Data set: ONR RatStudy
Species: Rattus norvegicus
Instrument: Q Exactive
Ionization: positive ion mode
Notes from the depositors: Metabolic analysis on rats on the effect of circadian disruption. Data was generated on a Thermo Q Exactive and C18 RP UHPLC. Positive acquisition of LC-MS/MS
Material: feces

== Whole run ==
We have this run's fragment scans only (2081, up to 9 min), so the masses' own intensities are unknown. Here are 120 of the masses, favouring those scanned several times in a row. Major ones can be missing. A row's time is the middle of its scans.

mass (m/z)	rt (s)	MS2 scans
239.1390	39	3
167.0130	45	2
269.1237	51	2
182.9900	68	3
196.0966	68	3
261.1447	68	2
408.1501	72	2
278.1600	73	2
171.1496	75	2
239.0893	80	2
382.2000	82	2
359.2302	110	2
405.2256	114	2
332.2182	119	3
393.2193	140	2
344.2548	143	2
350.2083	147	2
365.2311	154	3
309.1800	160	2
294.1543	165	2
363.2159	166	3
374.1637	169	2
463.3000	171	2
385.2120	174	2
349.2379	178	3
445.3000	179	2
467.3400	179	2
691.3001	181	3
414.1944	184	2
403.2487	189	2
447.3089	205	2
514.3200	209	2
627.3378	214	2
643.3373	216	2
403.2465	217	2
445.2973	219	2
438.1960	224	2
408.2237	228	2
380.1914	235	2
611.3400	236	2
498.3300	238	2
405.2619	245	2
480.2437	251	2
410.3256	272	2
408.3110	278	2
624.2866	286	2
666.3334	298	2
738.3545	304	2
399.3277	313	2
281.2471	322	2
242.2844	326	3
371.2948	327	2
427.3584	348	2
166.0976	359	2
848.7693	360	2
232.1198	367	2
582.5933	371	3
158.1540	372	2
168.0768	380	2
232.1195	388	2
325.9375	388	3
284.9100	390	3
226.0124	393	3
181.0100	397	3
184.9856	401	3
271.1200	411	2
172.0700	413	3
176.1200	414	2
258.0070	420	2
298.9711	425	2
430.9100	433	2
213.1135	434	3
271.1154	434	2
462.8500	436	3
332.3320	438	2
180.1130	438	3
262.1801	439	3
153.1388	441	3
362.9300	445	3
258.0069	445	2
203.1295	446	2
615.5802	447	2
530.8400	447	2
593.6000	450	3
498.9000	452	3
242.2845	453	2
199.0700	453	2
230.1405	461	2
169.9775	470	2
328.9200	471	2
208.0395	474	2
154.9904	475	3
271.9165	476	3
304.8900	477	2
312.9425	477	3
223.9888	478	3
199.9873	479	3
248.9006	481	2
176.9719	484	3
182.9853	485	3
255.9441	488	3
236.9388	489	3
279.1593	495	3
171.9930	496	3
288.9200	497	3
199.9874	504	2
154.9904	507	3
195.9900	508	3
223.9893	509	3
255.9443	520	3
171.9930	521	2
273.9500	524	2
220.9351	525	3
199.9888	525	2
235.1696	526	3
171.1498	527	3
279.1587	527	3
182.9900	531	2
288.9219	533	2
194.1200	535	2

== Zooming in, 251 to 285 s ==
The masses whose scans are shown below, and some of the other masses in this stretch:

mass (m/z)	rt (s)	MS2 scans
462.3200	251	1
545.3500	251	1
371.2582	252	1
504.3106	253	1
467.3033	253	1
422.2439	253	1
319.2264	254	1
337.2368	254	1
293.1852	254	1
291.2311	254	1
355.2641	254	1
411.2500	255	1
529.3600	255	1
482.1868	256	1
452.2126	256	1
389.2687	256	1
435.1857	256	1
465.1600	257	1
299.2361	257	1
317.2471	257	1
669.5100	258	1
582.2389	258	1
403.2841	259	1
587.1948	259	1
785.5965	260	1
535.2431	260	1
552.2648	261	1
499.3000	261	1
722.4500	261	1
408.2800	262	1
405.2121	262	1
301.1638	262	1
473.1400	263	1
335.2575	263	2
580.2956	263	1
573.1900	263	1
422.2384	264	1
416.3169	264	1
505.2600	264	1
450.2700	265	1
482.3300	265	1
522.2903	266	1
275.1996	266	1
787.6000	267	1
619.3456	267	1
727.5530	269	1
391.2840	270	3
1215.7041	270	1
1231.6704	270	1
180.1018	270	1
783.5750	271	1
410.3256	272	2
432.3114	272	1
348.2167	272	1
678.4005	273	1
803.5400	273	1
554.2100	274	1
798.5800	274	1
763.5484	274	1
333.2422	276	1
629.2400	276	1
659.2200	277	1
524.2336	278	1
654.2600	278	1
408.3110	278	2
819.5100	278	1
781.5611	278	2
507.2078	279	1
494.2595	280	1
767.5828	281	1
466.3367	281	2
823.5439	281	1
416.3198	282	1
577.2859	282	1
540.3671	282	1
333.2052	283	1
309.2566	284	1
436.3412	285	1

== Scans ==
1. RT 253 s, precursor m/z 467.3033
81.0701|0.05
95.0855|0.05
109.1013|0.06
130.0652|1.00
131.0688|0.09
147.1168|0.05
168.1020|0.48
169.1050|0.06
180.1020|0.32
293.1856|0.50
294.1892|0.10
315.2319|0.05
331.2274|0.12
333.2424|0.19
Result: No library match. Formula: undetermined. By mass alone: 147.1168 C11H15+, 130.0652 C9H8N+, 109.1013 C8H13+, 95.0855 C7H11+, 81.0701 C6H9+. Commonly read as 130.0652 (indole methylene), though other structures fit.

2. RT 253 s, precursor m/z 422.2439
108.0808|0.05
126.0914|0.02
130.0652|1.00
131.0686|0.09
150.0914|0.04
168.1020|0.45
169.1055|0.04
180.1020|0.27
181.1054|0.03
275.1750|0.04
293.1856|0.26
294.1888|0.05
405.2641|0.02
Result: Likely formula C25H31N3O3 ([M+H]+, ion C25H32N3O3+).

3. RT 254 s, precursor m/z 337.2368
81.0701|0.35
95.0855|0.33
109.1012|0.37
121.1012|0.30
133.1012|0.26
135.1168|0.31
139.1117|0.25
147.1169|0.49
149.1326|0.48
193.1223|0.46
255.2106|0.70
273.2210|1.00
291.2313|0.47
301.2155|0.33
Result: Likely formula C20H32O4 ([M+H]+, ion C20H33O4+).

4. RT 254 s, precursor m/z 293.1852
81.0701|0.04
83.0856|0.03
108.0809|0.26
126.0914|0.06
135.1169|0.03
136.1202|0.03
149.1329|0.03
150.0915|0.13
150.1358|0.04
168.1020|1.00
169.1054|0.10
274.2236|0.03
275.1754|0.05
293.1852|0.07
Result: Ion formula C16H25N2O3+; adduct and structure open.

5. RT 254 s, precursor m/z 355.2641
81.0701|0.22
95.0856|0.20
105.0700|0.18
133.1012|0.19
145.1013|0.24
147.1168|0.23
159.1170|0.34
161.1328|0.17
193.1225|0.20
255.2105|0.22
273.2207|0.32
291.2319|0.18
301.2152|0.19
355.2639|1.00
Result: Ion formula C24H35O2+; adduct and structure open. Class: Steroids and steroid derivatives.

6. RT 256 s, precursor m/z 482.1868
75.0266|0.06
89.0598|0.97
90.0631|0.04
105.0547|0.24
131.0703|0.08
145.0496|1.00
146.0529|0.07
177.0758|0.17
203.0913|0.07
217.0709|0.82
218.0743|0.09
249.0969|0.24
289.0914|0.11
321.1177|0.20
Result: Likely formula C19H28O13 ([M+NH4]+, ion C19H32NO13+). Class: Carboxylic acids and derivatives.
Structure candidates for C19H28O13 [M+NH4]+, most likely first:
  COC(=O)C(C)OC(=O)C(C)OC(=O)C(C)OC(=O)C(C)OC(=O)C(C)OC(=O)C(C)O: 0.47
  something else: 0.53

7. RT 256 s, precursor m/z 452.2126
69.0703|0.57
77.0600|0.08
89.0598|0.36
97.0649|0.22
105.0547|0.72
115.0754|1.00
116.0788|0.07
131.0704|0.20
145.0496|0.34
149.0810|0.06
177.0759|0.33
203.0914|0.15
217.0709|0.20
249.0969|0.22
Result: Likely formula C19H30O11 ([M+NH4]+, ion C19H34NO11+).

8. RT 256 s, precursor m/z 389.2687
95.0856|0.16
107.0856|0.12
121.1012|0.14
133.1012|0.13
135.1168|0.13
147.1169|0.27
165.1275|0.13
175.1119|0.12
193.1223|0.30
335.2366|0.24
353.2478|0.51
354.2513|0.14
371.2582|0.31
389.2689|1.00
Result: Ion formula C24H37O4+; adduct and structure open. Class: Steroids and steroid derivatives.

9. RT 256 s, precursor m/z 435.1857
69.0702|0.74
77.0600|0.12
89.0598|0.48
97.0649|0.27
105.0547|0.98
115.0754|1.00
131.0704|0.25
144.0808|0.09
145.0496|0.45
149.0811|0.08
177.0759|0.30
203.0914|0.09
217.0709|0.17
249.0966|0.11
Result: Appears at about the same time as scan 7, and together they fit one molecule, C19H30O11, as [M+NH4]+ there and [M+H]+ here. That would make the ion C19H31O11+.

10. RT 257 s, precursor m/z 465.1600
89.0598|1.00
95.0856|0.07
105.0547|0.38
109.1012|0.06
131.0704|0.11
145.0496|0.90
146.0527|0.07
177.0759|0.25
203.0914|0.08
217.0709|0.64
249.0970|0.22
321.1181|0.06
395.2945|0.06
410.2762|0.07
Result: Comes out with scan 6, and the two masses fit one molecule, C19H28O13, as [M+NH4]+ there and [M+H]+ here. That would make the ion C19H29O13+.

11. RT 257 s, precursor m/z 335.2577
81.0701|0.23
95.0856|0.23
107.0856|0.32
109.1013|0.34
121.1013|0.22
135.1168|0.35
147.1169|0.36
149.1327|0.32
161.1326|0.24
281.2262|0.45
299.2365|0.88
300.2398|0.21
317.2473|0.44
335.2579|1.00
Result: C21H34O3, [M+H]+: 11-Keto-pregnanediol or an isomer (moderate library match). CC(O)C1CCC2C3CCC4CC(O)CCC4(C)C3C(=O)CC12C

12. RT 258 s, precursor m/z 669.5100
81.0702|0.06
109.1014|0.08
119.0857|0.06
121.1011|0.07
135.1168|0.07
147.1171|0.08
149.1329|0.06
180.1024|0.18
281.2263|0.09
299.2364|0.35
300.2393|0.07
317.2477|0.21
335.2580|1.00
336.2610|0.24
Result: Ion formula C42H69O6+; adduct and structure open. Class: Steroids and steroid derivatives.

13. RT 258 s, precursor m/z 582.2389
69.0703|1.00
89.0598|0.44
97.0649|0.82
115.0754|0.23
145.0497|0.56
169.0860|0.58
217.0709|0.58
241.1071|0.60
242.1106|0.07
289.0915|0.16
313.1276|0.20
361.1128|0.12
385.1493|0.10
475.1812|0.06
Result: Likely formula C24H36O15 ([M+NH4]+, ion C24H40NO15+). Class: Carboxylic acids and derivatives.

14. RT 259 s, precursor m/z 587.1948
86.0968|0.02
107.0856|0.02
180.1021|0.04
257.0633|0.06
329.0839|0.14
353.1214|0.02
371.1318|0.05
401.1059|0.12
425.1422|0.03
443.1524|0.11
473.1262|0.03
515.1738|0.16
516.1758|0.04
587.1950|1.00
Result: Comes out with scan 13, and together they fit one molecule, C24H36O15, as [M+NH4]+ there and [M+Na]+ here. Without that clue: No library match. Formula: undetermined. Mass differences fit C6H10O5 to 425.1422. By mass alone: 107.0856 C8H11+, 86.0968 C5H12N+.

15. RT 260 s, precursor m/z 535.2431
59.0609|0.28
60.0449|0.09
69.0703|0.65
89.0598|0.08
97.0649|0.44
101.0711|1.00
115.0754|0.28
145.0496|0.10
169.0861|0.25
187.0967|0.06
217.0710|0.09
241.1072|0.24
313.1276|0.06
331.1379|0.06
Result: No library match. Formula: undetermined. By mass alone: 101.0711 C4H9N2O+, 89.0598 C4H9O2+, 69.0703 C5H9+, 60.0449 C2H6NO+, 59.0609 C2H7N2+.

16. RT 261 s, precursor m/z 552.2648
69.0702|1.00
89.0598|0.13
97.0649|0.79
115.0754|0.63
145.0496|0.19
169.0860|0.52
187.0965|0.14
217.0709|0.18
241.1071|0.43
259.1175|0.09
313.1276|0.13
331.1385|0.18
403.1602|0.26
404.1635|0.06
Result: Likely formula C24H38O13 ([M+NH4]+, ion C24H42NO13+). Class: Carboxylic acids and derivatives.

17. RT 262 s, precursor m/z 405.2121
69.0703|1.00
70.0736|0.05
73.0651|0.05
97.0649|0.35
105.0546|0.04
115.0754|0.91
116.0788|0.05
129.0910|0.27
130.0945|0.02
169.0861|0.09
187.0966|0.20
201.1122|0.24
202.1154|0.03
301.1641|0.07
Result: Likely formula C19H32O9 ([M+H]+, ion C19H33O9+).

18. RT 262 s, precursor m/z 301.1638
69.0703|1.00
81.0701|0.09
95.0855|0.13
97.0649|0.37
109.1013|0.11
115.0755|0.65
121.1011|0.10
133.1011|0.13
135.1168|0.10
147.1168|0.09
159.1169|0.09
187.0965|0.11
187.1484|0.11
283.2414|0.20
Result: Ion formula probably C15H25O6+. This spectrum alone may not be enough to confirm it.

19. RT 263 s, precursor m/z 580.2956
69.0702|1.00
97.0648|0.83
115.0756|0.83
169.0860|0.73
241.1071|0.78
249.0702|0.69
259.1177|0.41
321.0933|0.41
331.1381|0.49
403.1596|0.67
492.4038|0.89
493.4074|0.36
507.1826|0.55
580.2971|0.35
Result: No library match. Formula: undetermined. By mass alone: 69.0702 C5H9+.

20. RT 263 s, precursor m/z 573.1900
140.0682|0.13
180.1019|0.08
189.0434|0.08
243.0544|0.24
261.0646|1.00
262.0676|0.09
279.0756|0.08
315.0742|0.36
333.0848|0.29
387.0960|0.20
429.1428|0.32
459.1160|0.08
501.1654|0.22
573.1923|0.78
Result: Elutes with scan 16, and together they fit one molecule, C24H38O13, as [M+NH4]+ there and [M+K]+ here. Going by this scan only: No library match. Formula: undetermined.

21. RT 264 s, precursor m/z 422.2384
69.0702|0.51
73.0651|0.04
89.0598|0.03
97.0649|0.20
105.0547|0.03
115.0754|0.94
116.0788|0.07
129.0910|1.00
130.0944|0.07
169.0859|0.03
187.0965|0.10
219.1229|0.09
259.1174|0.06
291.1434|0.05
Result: Comes out with scan 17, and together they fit one molecule, C19H32O9, as [M+H]+ there and [M+NH4]+ here. The ion is then C19H36NO9+.

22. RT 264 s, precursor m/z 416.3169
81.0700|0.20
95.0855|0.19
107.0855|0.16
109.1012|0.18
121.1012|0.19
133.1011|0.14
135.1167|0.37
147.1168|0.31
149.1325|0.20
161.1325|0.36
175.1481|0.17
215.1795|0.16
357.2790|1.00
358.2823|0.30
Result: Ion formula C26H42NO3+; adduct and structure open. Class: Steroids and steroid derivatives.

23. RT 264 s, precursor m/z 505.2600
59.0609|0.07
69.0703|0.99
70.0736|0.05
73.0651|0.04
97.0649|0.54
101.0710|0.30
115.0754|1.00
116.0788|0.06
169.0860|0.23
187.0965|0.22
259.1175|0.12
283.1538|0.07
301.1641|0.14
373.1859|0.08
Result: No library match. Formula: undetermined. By mass alone: 101.0710 C4H9N2O+, 69.0703 C5H9+, 59.0609 C2H7N2+.

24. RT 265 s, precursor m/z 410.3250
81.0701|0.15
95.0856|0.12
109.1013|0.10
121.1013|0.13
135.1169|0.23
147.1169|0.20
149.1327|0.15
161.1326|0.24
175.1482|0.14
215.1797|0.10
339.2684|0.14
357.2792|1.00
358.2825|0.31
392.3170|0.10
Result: [M+NH4]+ of C24H40O4; probably Deoxycholic acid, CC(CCC(=O)O)C1CCC2C3CCC4CC(O)CCC4(C)C3CC(O)C12C or a near isomer. Class: Steroids and steroid derivatives.
Structure candidates for C24H40O4 [M+NH4]+, most likely first:
  Deoxycholic acid, CC(CCC(=O)O)C1CCC2C3CCC4CC(O)CCC4(C)C3CC(O)C12C: 0.41
  Hyodeoxycholic acid, CC(CCC(=O)O)C1CCC2C3CC(O)C4CC(O)CCC4(C)C3CCC12C: 0.08
  ChenoDeoxyCholic acid, CC(CCC(=O)O)C1CCC2C3C(O)CC4CC(O)CCC4(C)C3CCC12C: 0.08
  CC(CCC(=O)O)C1CCC2C3CCC4CC(O)CCC4(C)C3C(O)CC12C: 0.04
  11beta,12beta-Dihydroxy-5beta-cholan-24-oic Acid, CC(CCC(=O)O)C1CCC2C3CCC4CCCCC4(C)C3C(O)C(O)C12C: 0.04
  something else: 0.35

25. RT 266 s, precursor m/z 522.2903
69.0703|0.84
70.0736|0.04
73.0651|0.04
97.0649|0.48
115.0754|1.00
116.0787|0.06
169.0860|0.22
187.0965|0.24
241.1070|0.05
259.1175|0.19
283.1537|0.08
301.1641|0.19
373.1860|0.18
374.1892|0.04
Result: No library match. Tentative formulas, best first: C24H44NO11+, score 0.50. The first would be C24H40O11 as [M+NH4]+. By mass alone: 69.0703 C5H9+.

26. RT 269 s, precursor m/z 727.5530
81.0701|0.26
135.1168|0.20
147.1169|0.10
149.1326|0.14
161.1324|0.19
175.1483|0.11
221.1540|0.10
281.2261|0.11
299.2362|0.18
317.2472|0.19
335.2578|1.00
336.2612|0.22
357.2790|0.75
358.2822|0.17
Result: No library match. Formula: undetermined. By mass alone: 161.1324 C12H17+, 149.1326 C11H17+, 147.1169 C11H15+, 135.1168 C10H15+, 81.0701 C6H9+.

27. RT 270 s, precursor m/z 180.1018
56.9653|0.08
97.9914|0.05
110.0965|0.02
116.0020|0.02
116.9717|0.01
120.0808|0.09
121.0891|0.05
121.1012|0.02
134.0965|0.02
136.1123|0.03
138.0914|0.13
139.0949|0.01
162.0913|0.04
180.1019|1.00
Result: Ion formula C10H14NO2+; adduct and structure open.

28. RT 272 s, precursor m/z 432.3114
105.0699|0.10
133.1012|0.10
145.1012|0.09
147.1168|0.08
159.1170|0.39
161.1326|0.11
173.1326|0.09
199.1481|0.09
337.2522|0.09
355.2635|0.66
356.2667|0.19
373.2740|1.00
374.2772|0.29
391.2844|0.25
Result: Ion formula C26H42NO4+; adduct and structure open. This ion alone may not settle the call.

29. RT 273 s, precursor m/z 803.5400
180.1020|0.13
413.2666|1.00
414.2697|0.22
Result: Ion formula C48H76NaO8+; adduct and structure open.

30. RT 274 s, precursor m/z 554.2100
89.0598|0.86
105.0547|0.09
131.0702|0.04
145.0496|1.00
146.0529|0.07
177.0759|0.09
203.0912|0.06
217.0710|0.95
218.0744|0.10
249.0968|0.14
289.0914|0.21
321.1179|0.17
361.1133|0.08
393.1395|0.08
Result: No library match. Formula: undetermined. By mass alone: 105.0547 C4H9O3+, 89.0598 C4H9O2+. Commonly read as 89.0598 (polyethylene glycol unit), though other structures fit.

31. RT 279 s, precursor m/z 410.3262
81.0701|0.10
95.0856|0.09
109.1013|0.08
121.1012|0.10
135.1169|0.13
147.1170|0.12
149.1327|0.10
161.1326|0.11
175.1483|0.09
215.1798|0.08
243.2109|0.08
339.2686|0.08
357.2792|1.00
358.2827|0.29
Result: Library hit: Deoxycholic acid; C24H40O4; [M+NH4]+; CC(CCC(=O)O)C1CCC2C3CCC4CC(O)CCC4(C)C3CC(O)C12C. The isomer ChenoDeoxyCholic acid (CC(CCC(=O)O)C1CCC2C3C(O)CC4CC(O)CCC4(C)C3CCC12C) fits about as well. (Lipids and lipid-like molecules > Steroids and steroid derivatives)

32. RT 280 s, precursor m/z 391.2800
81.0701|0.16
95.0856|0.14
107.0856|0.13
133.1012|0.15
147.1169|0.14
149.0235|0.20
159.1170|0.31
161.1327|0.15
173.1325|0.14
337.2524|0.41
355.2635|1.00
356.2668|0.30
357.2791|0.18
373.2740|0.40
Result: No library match. Formula: undetermined. By mass alone: 161.1327 C12H17+, 159.1170 C12H15+, 147.1169 C11H15+, 133.1012 C10H13+, 81.0701 C6H9+.

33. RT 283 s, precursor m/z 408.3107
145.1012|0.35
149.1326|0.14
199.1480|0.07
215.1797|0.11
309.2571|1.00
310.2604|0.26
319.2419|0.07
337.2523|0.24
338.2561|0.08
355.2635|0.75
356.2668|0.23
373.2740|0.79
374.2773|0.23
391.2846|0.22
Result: Tentative: 12-Ketolithocholic acid (C24H38O4, [M+NH4]+), CC(CCC(=O)O)C1CCC2C3CCC4CC(O)CCC4(C)C3CC(=O)C12C, or a close isomer.

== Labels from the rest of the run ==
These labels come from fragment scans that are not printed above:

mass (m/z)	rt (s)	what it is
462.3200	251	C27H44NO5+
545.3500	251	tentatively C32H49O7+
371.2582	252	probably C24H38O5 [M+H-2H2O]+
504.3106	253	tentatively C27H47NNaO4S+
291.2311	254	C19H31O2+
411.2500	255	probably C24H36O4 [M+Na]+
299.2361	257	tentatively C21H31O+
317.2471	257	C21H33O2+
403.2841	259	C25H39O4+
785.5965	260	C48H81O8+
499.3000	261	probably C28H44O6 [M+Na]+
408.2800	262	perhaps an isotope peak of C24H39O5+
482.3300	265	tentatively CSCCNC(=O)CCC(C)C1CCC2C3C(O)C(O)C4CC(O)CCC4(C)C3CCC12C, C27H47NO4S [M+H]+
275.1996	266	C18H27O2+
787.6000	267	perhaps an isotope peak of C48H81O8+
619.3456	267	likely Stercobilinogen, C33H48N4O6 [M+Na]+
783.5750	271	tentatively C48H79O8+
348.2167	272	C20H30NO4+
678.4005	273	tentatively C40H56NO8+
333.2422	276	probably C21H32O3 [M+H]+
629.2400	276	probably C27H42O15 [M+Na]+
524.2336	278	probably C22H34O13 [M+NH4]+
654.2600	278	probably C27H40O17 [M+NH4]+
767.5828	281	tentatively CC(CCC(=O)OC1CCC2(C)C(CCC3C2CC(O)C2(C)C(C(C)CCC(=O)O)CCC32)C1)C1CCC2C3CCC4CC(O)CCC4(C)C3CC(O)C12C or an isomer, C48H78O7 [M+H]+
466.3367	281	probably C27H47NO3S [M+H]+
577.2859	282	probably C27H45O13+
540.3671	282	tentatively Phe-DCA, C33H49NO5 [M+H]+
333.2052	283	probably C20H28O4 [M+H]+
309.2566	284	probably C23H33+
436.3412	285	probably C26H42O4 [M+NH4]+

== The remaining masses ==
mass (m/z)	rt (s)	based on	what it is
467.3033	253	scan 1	unknown
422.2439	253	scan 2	probably C25H31N3O3 [M+H]+
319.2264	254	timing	probably [M+H-H2O]+ of the molecule that gives 337.2368 (C20H32O4)
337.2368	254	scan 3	probably C20H32O4 [M+H]+
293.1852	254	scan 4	C16H25N2O3+
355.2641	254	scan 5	C24H35O2+
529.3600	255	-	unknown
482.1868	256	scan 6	probably C19H28O13 [M+NH4]+
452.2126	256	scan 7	probably C19H30O11 [M+NH4]+
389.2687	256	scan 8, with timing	probably [M+H]+ of the molecule that gives 411.2500 (C24H36O4)
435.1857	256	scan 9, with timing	probably [M+H]+ of the molecule that gives 452.2126 (C19H30O11)
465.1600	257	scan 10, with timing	probably [M+H]+ of the molecule that gives 482.1868 (C19H28O13)
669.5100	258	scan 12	C42H69O6+
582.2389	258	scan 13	probably C24H36O15 [M+NH4]+
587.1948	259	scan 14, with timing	probably [M+Na]+ of the molecule that gives 582.2389 (C24H36O15)
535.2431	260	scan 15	unknown
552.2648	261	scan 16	probably C24H38O13 [M+NH4]+
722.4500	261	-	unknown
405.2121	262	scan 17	probably C19H32O9 [M+H]+
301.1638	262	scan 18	tentatively C15H25O6+
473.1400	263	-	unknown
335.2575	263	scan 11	tentatively 11-Keto-pregnanediol or an isomer, C21H34O3 [M+H]+
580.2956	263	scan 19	unknown
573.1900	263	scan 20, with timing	probably [M+K]+ of the molecule that gives 552.2648 (C24H38O13)
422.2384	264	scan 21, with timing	probably [M+NH4]+ of the molecule that gives 405.2121 (C19H32O9)
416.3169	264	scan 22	C26H42NO3+
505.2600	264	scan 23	unknown
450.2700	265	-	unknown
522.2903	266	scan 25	unknown
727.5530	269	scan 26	unknown
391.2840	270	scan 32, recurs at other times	unknown (perhaps background, or a peak's tail)
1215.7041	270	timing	probably [2M+Na]+ of the molecule that gives 619.3456 (likely Stercobilinogen)
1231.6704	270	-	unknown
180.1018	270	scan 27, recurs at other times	C10H14NO2+ (perhaps background, or a peak's tail)
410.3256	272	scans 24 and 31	likely Deoxycholic acid or an isomer, C24H40O4 [M+NH4]+
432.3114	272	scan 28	probably C26H42NO4+
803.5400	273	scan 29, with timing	probably [2M+Na]+ of the molecule that gives 408.3110 (tentatively 12-Ketolithocholic acid or an isomer)
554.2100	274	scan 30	unknown
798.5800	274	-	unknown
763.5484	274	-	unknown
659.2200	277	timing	probably [M+Na]+ of the molecule that gives 654.2600 (C27H40O17)
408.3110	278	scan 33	tentatively 12-Ketolithocholic acid or an isomer, C24H38O4 [M+NH4]+
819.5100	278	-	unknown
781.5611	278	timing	probably [2M+H]+ of the molecule that gives 408.3110 (tentatively 12-Ketolithocholic acid or an isomer)
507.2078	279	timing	probably [M+H]+ of the molecule that gives 524.2336 (C22H34O13)
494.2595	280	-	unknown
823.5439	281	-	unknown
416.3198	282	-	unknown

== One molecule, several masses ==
- At 254 s, 2 masses probably come from one molecule, C20H32O4: 337.2368 [M+H]+ and 319.2264 [M+H-H2O]+.
- At 255 s, 2 masses probably come from one molecule, C24H36O4: 411.2500 [M+Na]+ and 389.2687 [M+H]+.
- At 256 s, 2 masses probably come from one molecule, C19H28O13: 482.1868 [M+NH4]+ and 465.1600 [M+H]+.
- At 256 s, 2 masses probably come from one molecule, C19H30O11: 452.2126 [M+NH4]+ and 435.1857 [M+H]+.
- At 258 s, 2 masses probably come from one molecule, C24H36O15: 582.2389 [M+NH4]+ and 587.1948 [M+Na]+.
- At 261 s, 2 masses probably come from one molecule, C24H38O13: 552.2648 [M+NH4]+ and 573.1900 [M+K]+.
- At 262 s, 2 masses probably come from one molecule, C19H32O9: 405.2121 [M+H]+ and 422.2384 [M+NH4]+.
- At 267 s, 2 masses probably come from one molecule, likely Stercobilinogen (C33H48N4O6): 619.3456 [M+Na]+ and 1215.7041 [2M+Na]+.
- At 278 s, 2 masses probably come from one molecule, C22H34O13: 524.2336 [M+NH4]+ and 507.2078 [M+H]+.
- At 278 s, 2 masses probably come from one molecule, C27H40O17: 654.2600 [M+NH4]+ and 659.2200 [M+Na]+.
- At 278 s, 3 masses probably come from one molecule, tentatively 12-Ketolithocholic acid or an isomer (C24H38O4): 408.3110 [M+NH4]+, 781.5611 [2M+H]+ and 803.5400 [2M+Na]+.